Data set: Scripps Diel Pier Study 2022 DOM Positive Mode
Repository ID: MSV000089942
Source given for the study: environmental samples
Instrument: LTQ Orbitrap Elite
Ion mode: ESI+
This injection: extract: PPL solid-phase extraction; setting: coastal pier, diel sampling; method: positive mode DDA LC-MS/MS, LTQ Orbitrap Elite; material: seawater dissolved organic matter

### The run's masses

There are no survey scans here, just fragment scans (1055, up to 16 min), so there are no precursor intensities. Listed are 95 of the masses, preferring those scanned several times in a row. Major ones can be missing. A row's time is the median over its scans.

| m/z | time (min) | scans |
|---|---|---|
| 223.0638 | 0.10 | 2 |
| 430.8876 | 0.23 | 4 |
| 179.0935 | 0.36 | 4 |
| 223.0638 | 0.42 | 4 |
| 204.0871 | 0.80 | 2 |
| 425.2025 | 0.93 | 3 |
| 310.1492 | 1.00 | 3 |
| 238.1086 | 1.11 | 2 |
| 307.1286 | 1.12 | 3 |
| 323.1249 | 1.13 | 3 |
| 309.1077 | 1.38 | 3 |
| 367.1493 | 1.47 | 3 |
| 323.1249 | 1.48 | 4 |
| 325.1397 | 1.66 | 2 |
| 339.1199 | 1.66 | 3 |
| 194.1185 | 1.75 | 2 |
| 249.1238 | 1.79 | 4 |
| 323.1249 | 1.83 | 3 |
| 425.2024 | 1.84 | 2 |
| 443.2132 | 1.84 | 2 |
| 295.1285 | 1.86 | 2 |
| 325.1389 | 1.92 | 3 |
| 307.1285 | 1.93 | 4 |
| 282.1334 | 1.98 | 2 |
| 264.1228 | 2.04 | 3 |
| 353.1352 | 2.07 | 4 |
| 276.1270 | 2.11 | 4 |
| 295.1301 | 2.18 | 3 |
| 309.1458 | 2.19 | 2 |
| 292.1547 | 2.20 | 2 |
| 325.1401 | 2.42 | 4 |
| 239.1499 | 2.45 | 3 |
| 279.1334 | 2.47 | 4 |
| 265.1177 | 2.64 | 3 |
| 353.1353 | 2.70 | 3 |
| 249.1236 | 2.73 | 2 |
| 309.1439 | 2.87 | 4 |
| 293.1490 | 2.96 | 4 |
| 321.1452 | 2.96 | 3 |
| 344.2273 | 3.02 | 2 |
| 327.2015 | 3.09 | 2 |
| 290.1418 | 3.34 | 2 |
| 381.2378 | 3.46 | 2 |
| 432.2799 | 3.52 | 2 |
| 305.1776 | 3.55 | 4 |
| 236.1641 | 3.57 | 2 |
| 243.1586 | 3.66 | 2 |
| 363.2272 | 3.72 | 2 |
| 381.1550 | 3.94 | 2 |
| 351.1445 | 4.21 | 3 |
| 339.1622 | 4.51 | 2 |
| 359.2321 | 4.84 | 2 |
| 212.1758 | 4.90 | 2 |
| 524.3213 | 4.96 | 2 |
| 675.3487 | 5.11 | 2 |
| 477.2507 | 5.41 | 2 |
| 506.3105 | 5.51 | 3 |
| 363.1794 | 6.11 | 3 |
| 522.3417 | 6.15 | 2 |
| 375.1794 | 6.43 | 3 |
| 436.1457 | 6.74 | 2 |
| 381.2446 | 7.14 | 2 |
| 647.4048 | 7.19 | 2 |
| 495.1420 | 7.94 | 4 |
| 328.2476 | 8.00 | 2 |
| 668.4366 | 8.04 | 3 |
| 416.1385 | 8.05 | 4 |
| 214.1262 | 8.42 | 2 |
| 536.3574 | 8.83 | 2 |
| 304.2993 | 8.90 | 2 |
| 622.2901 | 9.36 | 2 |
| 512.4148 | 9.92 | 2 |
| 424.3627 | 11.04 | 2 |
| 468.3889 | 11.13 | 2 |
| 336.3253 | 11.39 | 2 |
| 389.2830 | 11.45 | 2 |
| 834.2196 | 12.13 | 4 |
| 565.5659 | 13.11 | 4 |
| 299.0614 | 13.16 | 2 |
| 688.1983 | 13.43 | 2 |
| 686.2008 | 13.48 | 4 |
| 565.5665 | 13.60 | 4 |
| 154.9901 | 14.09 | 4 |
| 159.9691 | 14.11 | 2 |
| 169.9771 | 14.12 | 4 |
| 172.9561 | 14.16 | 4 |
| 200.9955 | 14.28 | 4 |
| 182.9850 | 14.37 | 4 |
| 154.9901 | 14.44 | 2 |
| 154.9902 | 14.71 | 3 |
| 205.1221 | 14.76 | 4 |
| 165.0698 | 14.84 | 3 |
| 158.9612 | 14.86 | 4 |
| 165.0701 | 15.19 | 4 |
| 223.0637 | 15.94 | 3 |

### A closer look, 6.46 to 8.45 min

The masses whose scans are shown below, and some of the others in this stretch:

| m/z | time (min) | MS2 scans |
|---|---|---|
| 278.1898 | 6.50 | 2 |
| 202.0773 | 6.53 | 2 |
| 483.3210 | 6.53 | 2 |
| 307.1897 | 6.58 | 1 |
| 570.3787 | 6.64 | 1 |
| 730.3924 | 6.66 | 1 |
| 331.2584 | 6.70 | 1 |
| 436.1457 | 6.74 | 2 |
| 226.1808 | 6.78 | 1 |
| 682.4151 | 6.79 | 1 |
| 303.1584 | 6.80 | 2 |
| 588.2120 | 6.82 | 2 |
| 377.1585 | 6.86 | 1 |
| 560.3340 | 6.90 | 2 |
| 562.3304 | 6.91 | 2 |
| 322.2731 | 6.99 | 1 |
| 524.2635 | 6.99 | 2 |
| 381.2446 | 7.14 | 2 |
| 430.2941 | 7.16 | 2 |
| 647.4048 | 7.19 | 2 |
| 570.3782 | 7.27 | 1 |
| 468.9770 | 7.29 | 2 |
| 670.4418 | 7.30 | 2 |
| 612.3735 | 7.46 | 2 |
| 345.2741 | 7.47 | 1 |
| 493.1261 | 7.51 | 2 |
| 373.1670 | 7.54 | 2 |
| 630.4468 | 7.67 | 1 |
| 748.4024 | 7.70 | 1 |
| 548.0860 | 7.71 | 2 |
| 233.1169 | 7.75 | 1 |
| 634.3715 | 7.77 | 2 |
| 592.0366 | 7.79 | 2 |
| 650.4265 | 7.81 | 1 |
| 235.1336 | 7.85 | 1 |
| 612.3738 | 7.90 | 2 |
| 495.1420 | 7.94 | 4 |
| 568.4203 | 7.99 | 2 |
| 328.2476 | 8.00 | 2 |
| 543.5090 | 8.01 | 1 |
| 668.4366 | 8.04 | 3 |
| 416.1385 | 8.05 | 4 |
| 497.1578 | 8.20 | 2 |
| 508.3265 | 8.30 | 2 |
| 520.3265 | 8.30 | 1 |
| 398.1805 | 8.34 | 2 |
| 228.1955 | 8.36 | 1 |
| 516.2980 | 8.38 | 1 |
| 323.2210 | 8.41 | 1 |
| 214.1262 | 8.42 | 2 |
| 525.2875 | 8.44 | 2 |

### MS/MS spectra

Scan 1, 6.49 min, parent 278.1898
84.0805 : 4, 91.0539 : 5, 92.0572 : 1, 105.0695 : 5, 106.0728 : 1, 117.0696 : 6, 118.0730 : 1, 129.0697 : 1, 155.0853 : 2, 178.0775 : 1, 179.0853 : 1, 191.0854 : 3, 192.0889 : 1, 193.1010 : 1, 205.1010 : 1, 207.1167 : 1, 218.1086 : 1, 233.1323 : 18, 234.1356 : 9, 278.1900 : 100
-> Ion formula C20H24N+; adduct and structure open. Class: Dibenzocycloheptenes.
Peaks: 84.0805 C5H10N+ (loss of C15H14); 91.0539 C7H7+ (loss of C13H17N); 105.0695 C8H9+ (loss of C12H15N); 117.0696 C9H9+ (loss of C11H15N); 155.0853 C12H11+ (loss of C8H13N); 179.0853 C14H11+ (loss of C6H13N); 191.0854 C15H11+ (loss of C5H13N); 205.1010 C16H13+ (loss of C4H11N); 207.1167 C16H15+ (loss of C4H9N); 233.1323 C18H17+ (loss of C2H7N); 278.1900 C20H24N+ precursor

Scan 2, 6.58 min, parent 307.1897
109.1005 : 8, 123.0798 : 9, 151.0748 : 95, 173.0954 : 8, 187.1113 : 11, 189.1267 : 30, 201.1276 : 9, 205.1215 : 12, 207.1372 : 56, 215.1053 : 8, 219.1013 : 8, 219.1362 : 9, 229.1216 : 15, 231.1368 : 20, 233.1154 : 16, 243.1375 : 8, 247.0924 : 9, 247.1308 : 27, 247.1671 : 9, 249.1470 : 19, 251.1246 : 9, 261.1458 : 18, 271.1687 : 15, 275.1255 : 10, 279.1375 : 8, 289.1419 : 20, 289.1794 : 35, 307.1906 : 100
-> Ion formula C18H27O4+; adduct and structure open.
Peaks: 109.1005 C8H13+ (loss of C10H14O4); 123.0798 C8H11O+ (loss of C10H16O3); 151.0748 C9H11O2+ (loss of C9H16O2); 173.0954 C12H13O+ (loss of C6H14O3); 187.1113 C13H15O+ (loss of C5H12O3); 189.1267 C13H17O+ (loss of C5H10O3); 205.1215 C13H17O2+ (loss of C5H10O2); 207.1372 C13H19O2+ (loss of C5H8O2); 219.1013 C13H15O3+ (loss of C5H12O); 219.1362 C14H19O2+ (loss of C4H8O2); 229.1216 C15H17O2+; 231.1368 C15H19O2+ (loss of C3H8O2); 233.1154 C14H17O3+ (loss of C4H10O); 243.1375 C16H19O2+; 247.1308 C15H19O3+ (loss of C3H8O); 247.1671 C16H23O2+ (loss of C2H4O2); 249.1470 C15H21O3+ (loss of C3H6O); 271.1687 C18H23O2+ (loss of 2 H2O); 289.1794 C18H25O3+ (loss of H2O); 307.1906 C18H27O4+ precursor

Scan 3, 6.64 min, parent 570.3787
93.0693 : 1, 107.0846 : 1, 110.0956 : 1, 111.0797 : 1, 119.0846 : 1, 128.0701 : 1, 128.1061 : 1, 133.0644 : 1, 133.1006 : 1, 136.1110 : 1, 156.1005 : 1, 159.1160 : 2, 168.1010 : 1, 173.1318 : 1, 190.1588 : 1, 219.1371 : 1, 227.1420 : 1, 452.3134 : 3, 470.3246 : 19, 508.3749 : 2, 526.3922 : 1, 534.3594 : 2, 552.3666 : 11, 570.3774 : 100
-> Ion formula C34H52NO6+; adduct and structure open.
Peaks: 107.0846 C8H11+; 110.0956 C7H12N+; 111.0797 C7H11O+; 119.0846 C9H11+; 128.0701 C6H10NO2+; 128.1061 C7H14NO+; 133.1006 C10H13+; 136.1110 C9H14N+; 156.1005 C8H14NO2+; 159.1160 C12H15+; 173.1318 C13H17+; 190.1588 C13H20N+; 219.1371 C14H19O2+; 452.3134 C29H42NO3+ (loss of C5H10O3); 470.3246 C29H44NO4+ (loss of C5H8O2); 508.3749 C33H50NO3+ (loss of CH2O3); 552.3666 C34H50NO5+ (loss of H2O); 570.3774 C34H52NO6+ precursor

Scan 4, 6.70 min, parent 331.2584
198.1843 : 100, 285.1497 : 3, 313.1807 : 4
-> Best ion formula, uncertain: C17H35N2O4+. A better scan would help confirm this.
Ranked candidates for C17H34N2O4 [M+H]+: CCCCCCCCCC(=O)NCCN(CCO)CCC(=O)O, p=0.17; other, p=0.83
Peaks: 198.1843 C12H24NO+ (loss of C5H11NO3)

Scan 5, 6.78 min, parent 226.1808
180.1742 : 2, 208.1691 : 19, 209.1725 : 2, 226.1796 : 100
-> Ion C13H24NO2+, likely [M+H]+ of C13H23NO2; structure open.
Peaks: 180.1742 C12H22N+ (loss of CH2O2); 208.1691 C13H22NO+ (loss of H2O); 226.1796 C13H24NO2+ precursor

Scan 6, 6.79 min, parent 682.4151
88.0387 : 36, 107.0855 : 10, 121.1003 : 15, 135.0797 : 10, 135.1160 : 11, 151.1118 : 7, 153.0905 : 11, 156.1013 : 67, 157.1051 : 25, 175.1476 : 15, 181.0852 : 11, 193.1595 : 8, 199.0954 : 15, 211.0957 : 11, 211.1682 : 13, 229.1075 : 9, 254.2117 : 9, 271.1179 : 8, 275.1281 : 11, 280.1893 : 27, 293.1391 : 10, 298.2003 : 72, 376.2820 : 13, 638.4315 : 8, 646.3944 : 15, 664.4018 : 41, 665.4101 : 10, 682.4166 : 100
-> Best ion formula, uncertain: C36H60NO11+.
Peaks: 88.0387 C3H6NO2+; 107.0855 C8H11+; 121.1003 C9H13+; 135.0797 C9H11O+; 135.1160 C10H15+; 151.1118 C10H15O+; 153.0905 C9H13O2+; 156.1013 C8H14NO2+; 175.1476 C13H19+; 181.0852 C10H13O3+; 199.0954 C10H15O4+; 211.0957 C11H15O4+; 211.1682 C13H23O2+; 280.1893 C16H26NO3+; 293.1391 C19H19NO2+•; 298.2003 C16H28NO4+; 376.2820 C23H38NO3+; 664.4018 C36H58NO10+ (loss of H2O); 665.4101 C36H59NO10+•; 682.4166 C36H60NO11+ precursor

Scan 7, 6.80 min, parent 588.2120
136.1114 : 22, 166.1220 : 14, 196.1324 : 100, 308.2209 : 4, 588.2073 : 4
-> Formula only (level 4): ion C22H38NO17+; adduct uncertain.
Peaks: 136.1114 C9H14N+; 166.1220 C10H16NO+; 196.1324 C11H18NO2+; 588.2073 C22H38NO17+ precursor

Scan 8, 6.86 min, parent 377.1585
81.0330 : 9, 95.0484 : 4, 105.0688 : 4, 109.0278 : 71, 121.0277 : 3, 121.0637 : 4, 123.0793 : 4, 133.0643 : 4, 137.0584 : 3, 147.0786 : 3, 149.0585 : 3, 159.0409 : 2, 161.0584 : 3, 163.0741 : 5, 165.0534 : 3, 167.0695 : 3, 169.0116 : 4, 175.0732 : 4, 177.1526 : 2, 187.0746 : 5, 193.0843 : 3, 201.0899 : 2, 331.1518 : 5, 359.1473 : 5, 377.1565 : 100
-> Ion formula C20H25O7+; adduct and structure open.
Peaks: 81.0330 C5H5O+; 95.0484 C6H7O+; 105.0688 C8H9+; 109.0278 C6H5O2+; 121.0277 C7H5O2+; 121.0637 C8H9O+; 123.0793 C8H11O+; 133.0643 C9H9O+; 137.0584 C8H9O2+; 149.0585 C9H9O2+; 161.0584 C10H9O2+; 163.0741 C10H11O2+; 167.0695 C9H11O3+; 169.0116 C7H5O5+; 187.0746 C12H11O2+ (loss of C8H14O5); 331.1518 C19H23O5+ (loss of CH2O2); 359.1473 C20H23O6+ (loss of H2O); 377.1565 C20H25O7+ precursor

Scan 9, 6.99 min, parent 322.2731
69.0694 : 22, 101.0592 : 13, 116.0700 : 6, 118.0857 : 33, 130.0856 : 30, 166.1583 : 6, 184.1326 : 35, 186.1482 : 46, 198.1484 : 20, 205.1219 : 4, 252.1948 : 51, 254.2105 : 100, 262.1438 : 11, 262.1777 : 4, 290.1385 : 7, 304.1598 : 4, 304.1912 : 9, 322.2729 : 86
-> Ion formula C20H36NO2+; adduct and structure open.
Peaks: 69.0694 C5H9+; 101.0592 C5H9O2+; 116.0700 C5H10NO2+; 118.0857 C5H12NO2+; 130.0856 C6H12NO2+ (loss of C14H24); 166.1583 C11H20N+ (loss of C9H16O2); 184.1326 C10H18NO2+ (loss of C10H18); 186.1482 C10H20NO2+ (loss of C10H16); 198.1484 C11H20NO2+ (loss of C9H16); 252.1948 C15H26NO2+ (loss of C5H10); 254.2105 C15H28NO2+ (loss of C5H8); 322.2729 C20H36NO2+ precursor

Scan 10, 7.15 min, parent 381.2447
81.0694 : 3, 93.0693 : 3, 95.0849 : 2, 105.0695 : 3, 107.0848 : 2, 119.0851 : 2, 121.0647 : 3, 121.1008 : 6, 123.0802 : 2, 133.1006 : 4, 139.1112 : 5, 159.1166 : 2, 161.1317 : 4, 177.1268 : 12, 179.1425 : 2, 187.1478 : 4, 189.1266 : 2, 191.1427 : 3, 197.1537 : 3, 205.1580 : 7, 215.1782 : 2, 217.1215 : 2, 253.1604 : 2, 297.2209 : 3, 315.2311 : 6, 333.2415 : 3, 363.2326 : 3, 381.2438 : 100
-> The ion is best explained as C22H37O3S+.
Peaks: 81.0694 C6H9+; 93.0693 C7H9+; 95.0849 C7H11+; 105.0695 C8H9+; 107.0848 C8H11+; 119.0851 C9H11+; 121.0647 C8H9O+; 121.1008 C9H13+; 123.0802 C8H11O+; 133.1006 C10H13+; 139.1112 C9H15O+; 159.1166 C12H15+; 161.1317 C12H17+; 177.1268 C12H17O+; 179.1425 C12H19O+; 187.1478 C14H19+ (loss of C8H18O3S); 189.1266 C13H17O+ (loss of C9H20O2S); 191.1427 C13H19O+ (loss of C9H18O2S); 197.1537 C12H21O2+ (loss of C10H16OS); 205.1580 C14H21O+ (loss of C8H16O2S); 215.1782 C16H23+ (loss of C6H14O3S); 217.1215 C14H17O2+; 253.1604 C15H25OS+ (loss of C7H12O2); 315.2311 C21H31O2+; 333.2415 C21H33O3+ (loss of CH4S); 363.2326 C22H35O2S+ (loss of H2O); 381.2438 C22H37O3S+ precursor

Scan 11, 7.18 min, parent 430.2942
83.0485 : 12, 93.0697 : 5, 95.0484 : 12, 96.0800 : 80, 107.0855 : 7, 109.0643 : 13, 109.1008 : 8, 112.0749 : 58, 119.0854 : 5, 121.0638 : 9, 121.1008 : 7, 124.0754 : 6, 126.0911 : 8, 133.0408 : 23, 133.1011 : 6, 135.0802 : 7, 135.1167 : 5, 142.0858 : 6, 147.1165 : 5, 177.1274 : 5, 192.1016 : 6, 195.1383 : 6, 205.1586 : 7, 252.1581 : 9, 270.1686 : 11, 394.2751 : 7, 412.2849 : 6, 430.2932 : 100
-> Ion formula C26H40NO4+; adduct and structure open.
Peaks: 83.0485 C5H7O+; 93.0697 C7H9+; 95.0484 C6H7O+; 96.0800 C6H10N+; 107.0855 C8H11+; 109.0643 C7H9O+; 109.1008 C8H13+; 112.0749 C6H10NO+; 119.0854 C9H11+; 121.0638 C8H9O+; 121.1008 C9H13+; 124.0754 C7H10NO+; 126.0911 C7H12NO+; 133.1011 C10H13+; 135.0802 C9H11O+; 135.1167 C10H15+; 142.0858 C7H12NO2+; 147.1165 C11H15+; 177.1274 C12H17O+; 192.1016 C11H14NO2+; 205.1586 C14H21O+; 252.1581 C14H22NO3+ (loss of C12H18O); 270.1686 C14H24NO4+ (loss of C12H16); 430.2932 C26H40NO4+ precursor

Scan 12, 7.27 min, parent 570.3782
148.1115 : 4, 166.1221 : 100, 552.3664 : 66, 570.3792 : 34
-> Level 4: C34H52NO6+.
Peaks: 166.1221 C10H16NO+; 552.3664 C34H50NO5+ (loss of H2O); 570.3792 C34H52NO6+ precursor

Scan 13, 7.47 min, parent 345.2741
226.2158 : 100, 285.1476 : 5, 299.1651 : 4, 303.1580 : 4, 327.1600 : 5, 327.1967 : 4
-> Tentative formulas, best first: C18H37N2O4+ 0.11.

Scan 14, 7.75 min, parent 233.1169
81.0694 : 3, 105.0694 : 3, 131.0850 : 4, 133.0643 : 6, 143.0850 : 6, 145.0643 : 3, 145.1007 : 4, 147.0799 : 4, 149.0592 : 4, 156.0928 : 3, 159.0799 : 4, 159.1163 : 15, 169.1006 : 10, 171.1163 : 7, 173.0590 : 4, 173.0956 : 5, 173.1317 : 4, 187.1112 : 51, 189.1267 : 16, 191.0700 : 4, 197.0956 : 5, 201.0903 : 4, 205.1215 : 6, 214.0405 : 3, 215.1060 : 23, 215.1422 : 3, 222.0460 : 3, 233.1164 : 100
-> Ion formula C14H17O3+; adduct and structure open.
Peaks: 81.0694 C6H9+ (loss of C8H8O3); 105.0694 C8H9+ (loss of C6H8O3); 131.0850 C10H11+ (loss of C4H6O3); 133.0643 C9H9O+ (loss of C5H8O2); 143.0850 C11H11+ (loss of C3H6O3); 145.0643 C10H9O+ (loss of C4H8O2); 145.1007 C11H13+ (loss of C3H4O3); 147.0799 C10H11O+ (loss of C4H6O2); 149.0592 C9H9O2+ (loss of C5H8O); 159.0799 C11H11O+ (loss of C3H6O2); 159.1163 C12H15+ (loss of C2H2O3); 169.1006 C13H13+ (loss of CH2O2 + H2O); 171.1163 C13H15+ (loss of CH2O3); 173.0590 C11H9O2+ (loss of C3H8O); 173.0956 C12H13O+ (loss of C2H4O2); 187.1112 C13H15O+ (loss of CH2O2); 189.1267 C13H17O+ (loss of CO2); 191.0700 C11H11O3+ (loss of C3H6); 197.0956 C14H13O+ (loss of 2 H2O); 201.0903 C13H13O2+ (loss of CH4O); 205.1215 C13H17O2+ (loss of CO); 215.1060 C14H15O2+ (loss of H2O); 233.1164 C14H17O3+ precursor

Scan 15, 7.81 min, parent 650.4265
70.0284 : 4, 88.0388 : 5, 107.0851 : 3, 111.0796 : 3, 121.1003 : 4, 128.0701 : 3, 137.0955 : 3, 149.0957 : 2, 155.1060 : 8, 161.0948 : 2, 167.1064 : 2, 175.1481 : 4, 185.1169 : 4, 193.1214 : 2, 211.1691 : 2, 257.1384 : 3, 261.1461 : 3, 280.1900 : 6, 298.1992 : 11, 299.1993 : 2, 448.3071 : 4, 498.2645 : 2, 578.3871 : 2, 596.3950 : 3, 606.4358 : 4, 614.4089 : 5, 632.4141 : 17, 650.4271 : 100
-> Losses from the precursor: H2O to 632.4141, CO2 to 606.4358. Fragments with one fitting formula: 167.1064 C10H15O2+, 155.1060 C9H15O2+, 149.0957 C10H13O+, 137.0955 C9H13O+, 128.0701 C6H10NO2+, 121.1003 C9H13+, 111.0796 C7H11O+, 107.0851 C8H11+, 88.0388 C3H6NO2+, 70.0284 C3H4NO+.

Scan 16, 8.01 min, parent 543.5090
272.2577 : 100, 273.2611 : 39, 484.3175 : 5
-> Best ion formula, uncertain: C32H67N2O4+.
Peaks: 272.2577 C16H34NO2+

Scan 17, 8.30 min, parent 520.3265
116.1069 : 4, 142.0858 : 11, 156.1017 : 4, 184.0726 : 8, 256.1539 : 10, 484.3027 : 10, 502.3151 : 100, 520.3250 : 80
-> Best ion formula, uncertain: C29H46NO7+.
Peaks: 116.1069 C6H14NO+; 142.0858 C7H12NO2+; 156.1017 C8H14NO2+; 256.1539 C13H22NO4+; 484.3027 C29H42NO5+ (loss of 2 H2O); 502.3151 C29H44NO6+ (loss of H2O); 520.3250 C29H46NO7+ precursor

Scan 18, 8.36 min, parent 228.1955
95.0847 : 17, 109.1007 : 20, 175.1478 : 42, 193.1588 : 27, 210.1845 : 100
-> Ion C13H26NO2+, likely [M+H]+ of C13H25NO2; structure open.
Ranked candidates for C13H25NO2 [M+H]+: 2-[1-(aminomethyl)-4-tert-butylcyclohexyl]acetic acid, CC(C)(C)C1CCC(CN)(CC(=O)O)CC1, p=0.07; CC1(C)CC(C)(C)CC(CN)(CC(=O)O)C1, p=0.03; other, p=0.90
Peaks: 95.0847 C7H11+ (loss of C6H15NO2); 109.1007 C8H13+ (loss of C5H13NO2); 175.1478 C13H19+ (loss of 2 H2O + NH3); 210.1845 C13H24NO+ (loss of H2O)

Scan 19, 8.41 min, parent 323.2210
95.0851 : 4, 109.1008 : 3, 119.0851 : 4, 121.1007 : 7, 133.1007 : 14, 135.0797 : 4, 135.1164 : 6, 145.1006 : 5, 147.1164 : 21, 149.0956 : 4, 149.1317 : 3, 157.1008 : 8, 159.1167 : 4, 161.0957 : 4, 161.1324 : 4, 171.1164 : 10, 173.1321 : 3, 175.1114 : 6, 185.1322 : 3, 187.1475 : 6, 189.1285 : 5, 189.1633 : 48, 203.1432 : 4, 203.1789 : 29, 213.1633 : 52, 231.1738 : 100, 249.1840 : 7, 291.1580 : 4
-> Ion formula C19H31O4+; adduct and structure open.
Peaks: 95.0851 C7H11+; 119.0851 C9H11+; 121.1007 C9H13+; 133.1007 C10H13+ (loss of C9H18O4); 135.1164 C10H15+ (loss of C9H16O4); 145.1006 C11H13+ (loss of C8H18O4); 147.1164 C11H15+ (loss of C8H16O4); 157.1008 C12H13+; 159.1167 C12H15+ (loss of C7H16O4); 171.1164 C13H15+; 175.1114 C12H15O+ (loss of C7H16O3); 187.1475 C14H19+ (loss of C5H12O4); 189.1633 C14H21+ (loss of C5H10O4); 203.1789 C15H23+ (loss of C4H8O4); 213.1633 C16H21+; 231.1738 C16H23O+ (loss of C3H8O3); 249.1840 C16H25O2+ (loss of C3H6O2)

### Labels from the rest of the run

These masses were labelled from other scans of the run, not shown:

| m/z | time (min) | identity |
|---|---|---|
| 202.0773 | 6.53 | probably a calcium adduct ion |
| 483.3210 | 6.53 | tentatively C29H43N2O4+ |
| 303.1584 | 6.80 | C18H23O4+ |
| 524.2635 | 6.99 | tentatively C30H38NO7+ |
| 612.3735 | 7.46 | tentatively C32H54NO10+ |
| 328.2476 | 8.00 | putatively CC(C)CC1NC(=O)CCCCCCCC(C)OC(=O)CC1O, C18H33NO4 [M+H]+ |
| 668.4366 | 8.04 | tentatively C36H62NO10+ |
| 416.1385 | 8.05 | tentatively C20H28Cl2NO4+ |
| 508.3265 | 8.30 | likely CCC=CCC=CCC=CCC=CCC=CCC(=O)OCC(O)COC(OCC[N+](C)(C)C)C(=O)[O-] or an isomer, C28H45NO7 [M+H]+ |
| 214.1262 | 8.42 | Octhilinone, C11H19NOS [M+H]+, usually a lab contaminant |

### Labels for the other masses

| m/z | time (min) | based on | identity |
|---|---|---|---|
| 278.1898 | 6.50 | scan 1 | C20H24N+ |
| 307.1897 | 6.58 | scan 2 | C18H27O4+ |
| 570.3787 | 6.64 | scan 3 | C34H52NO6+ |
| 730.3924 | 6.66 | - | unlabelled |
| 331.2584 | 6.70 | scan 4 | tentatively C17H35N2O4+ |
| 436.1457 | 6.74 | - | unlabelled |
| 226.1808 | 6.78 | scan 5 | probably C13H23NO2 [M+H]+ |
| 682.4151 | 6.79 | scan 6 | tentatively C36H60NO11+ |
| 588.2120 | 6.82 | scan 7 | C22H38NO17+ |
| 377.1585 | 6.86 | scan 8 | C20H25O7+ |
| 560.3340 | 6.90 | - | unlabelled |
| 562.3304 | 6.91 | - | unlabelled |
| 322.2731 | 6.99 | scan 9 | C20H36NO2+ |
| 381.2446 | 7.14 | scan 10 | C22H37O3S+ |
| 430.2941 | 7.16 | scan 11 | C26H40NO4+ |
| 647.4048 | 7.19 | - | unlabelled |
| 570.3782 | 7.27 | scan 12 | C34H52NO6+ |
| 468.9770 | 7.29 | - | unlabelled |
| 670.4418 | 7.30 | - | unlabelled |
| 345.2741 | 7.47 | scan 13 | unlabelled |
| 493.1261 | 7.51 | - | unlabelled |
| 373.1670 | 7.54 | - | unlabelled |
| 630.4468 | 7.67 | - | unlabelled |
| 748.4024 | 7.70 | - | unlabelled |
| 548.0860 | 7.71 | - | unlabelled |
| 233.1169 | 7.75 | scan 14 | C14H17O3+ |
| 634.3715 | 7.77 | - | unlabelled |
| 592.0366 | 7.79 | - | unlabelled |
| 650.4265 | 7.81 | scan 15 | unlabelled |
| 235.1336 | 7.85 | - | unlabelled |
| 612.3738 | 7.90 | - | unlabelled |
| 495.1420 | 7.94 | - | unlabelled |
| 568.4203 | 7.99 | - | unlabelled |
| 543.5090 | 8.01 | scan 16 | tentatively C32H67N2O4+ |
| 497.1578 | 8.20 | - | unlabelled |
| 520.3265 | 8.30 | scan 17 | tentatively C29H46NO7+ |
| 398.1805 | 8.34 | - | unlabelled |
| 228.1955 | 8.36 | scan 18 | probably C13H25NO2 [M+H]+ |
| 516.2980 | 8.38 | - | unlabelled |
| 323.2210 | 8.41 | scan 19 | C19H31O4+ |
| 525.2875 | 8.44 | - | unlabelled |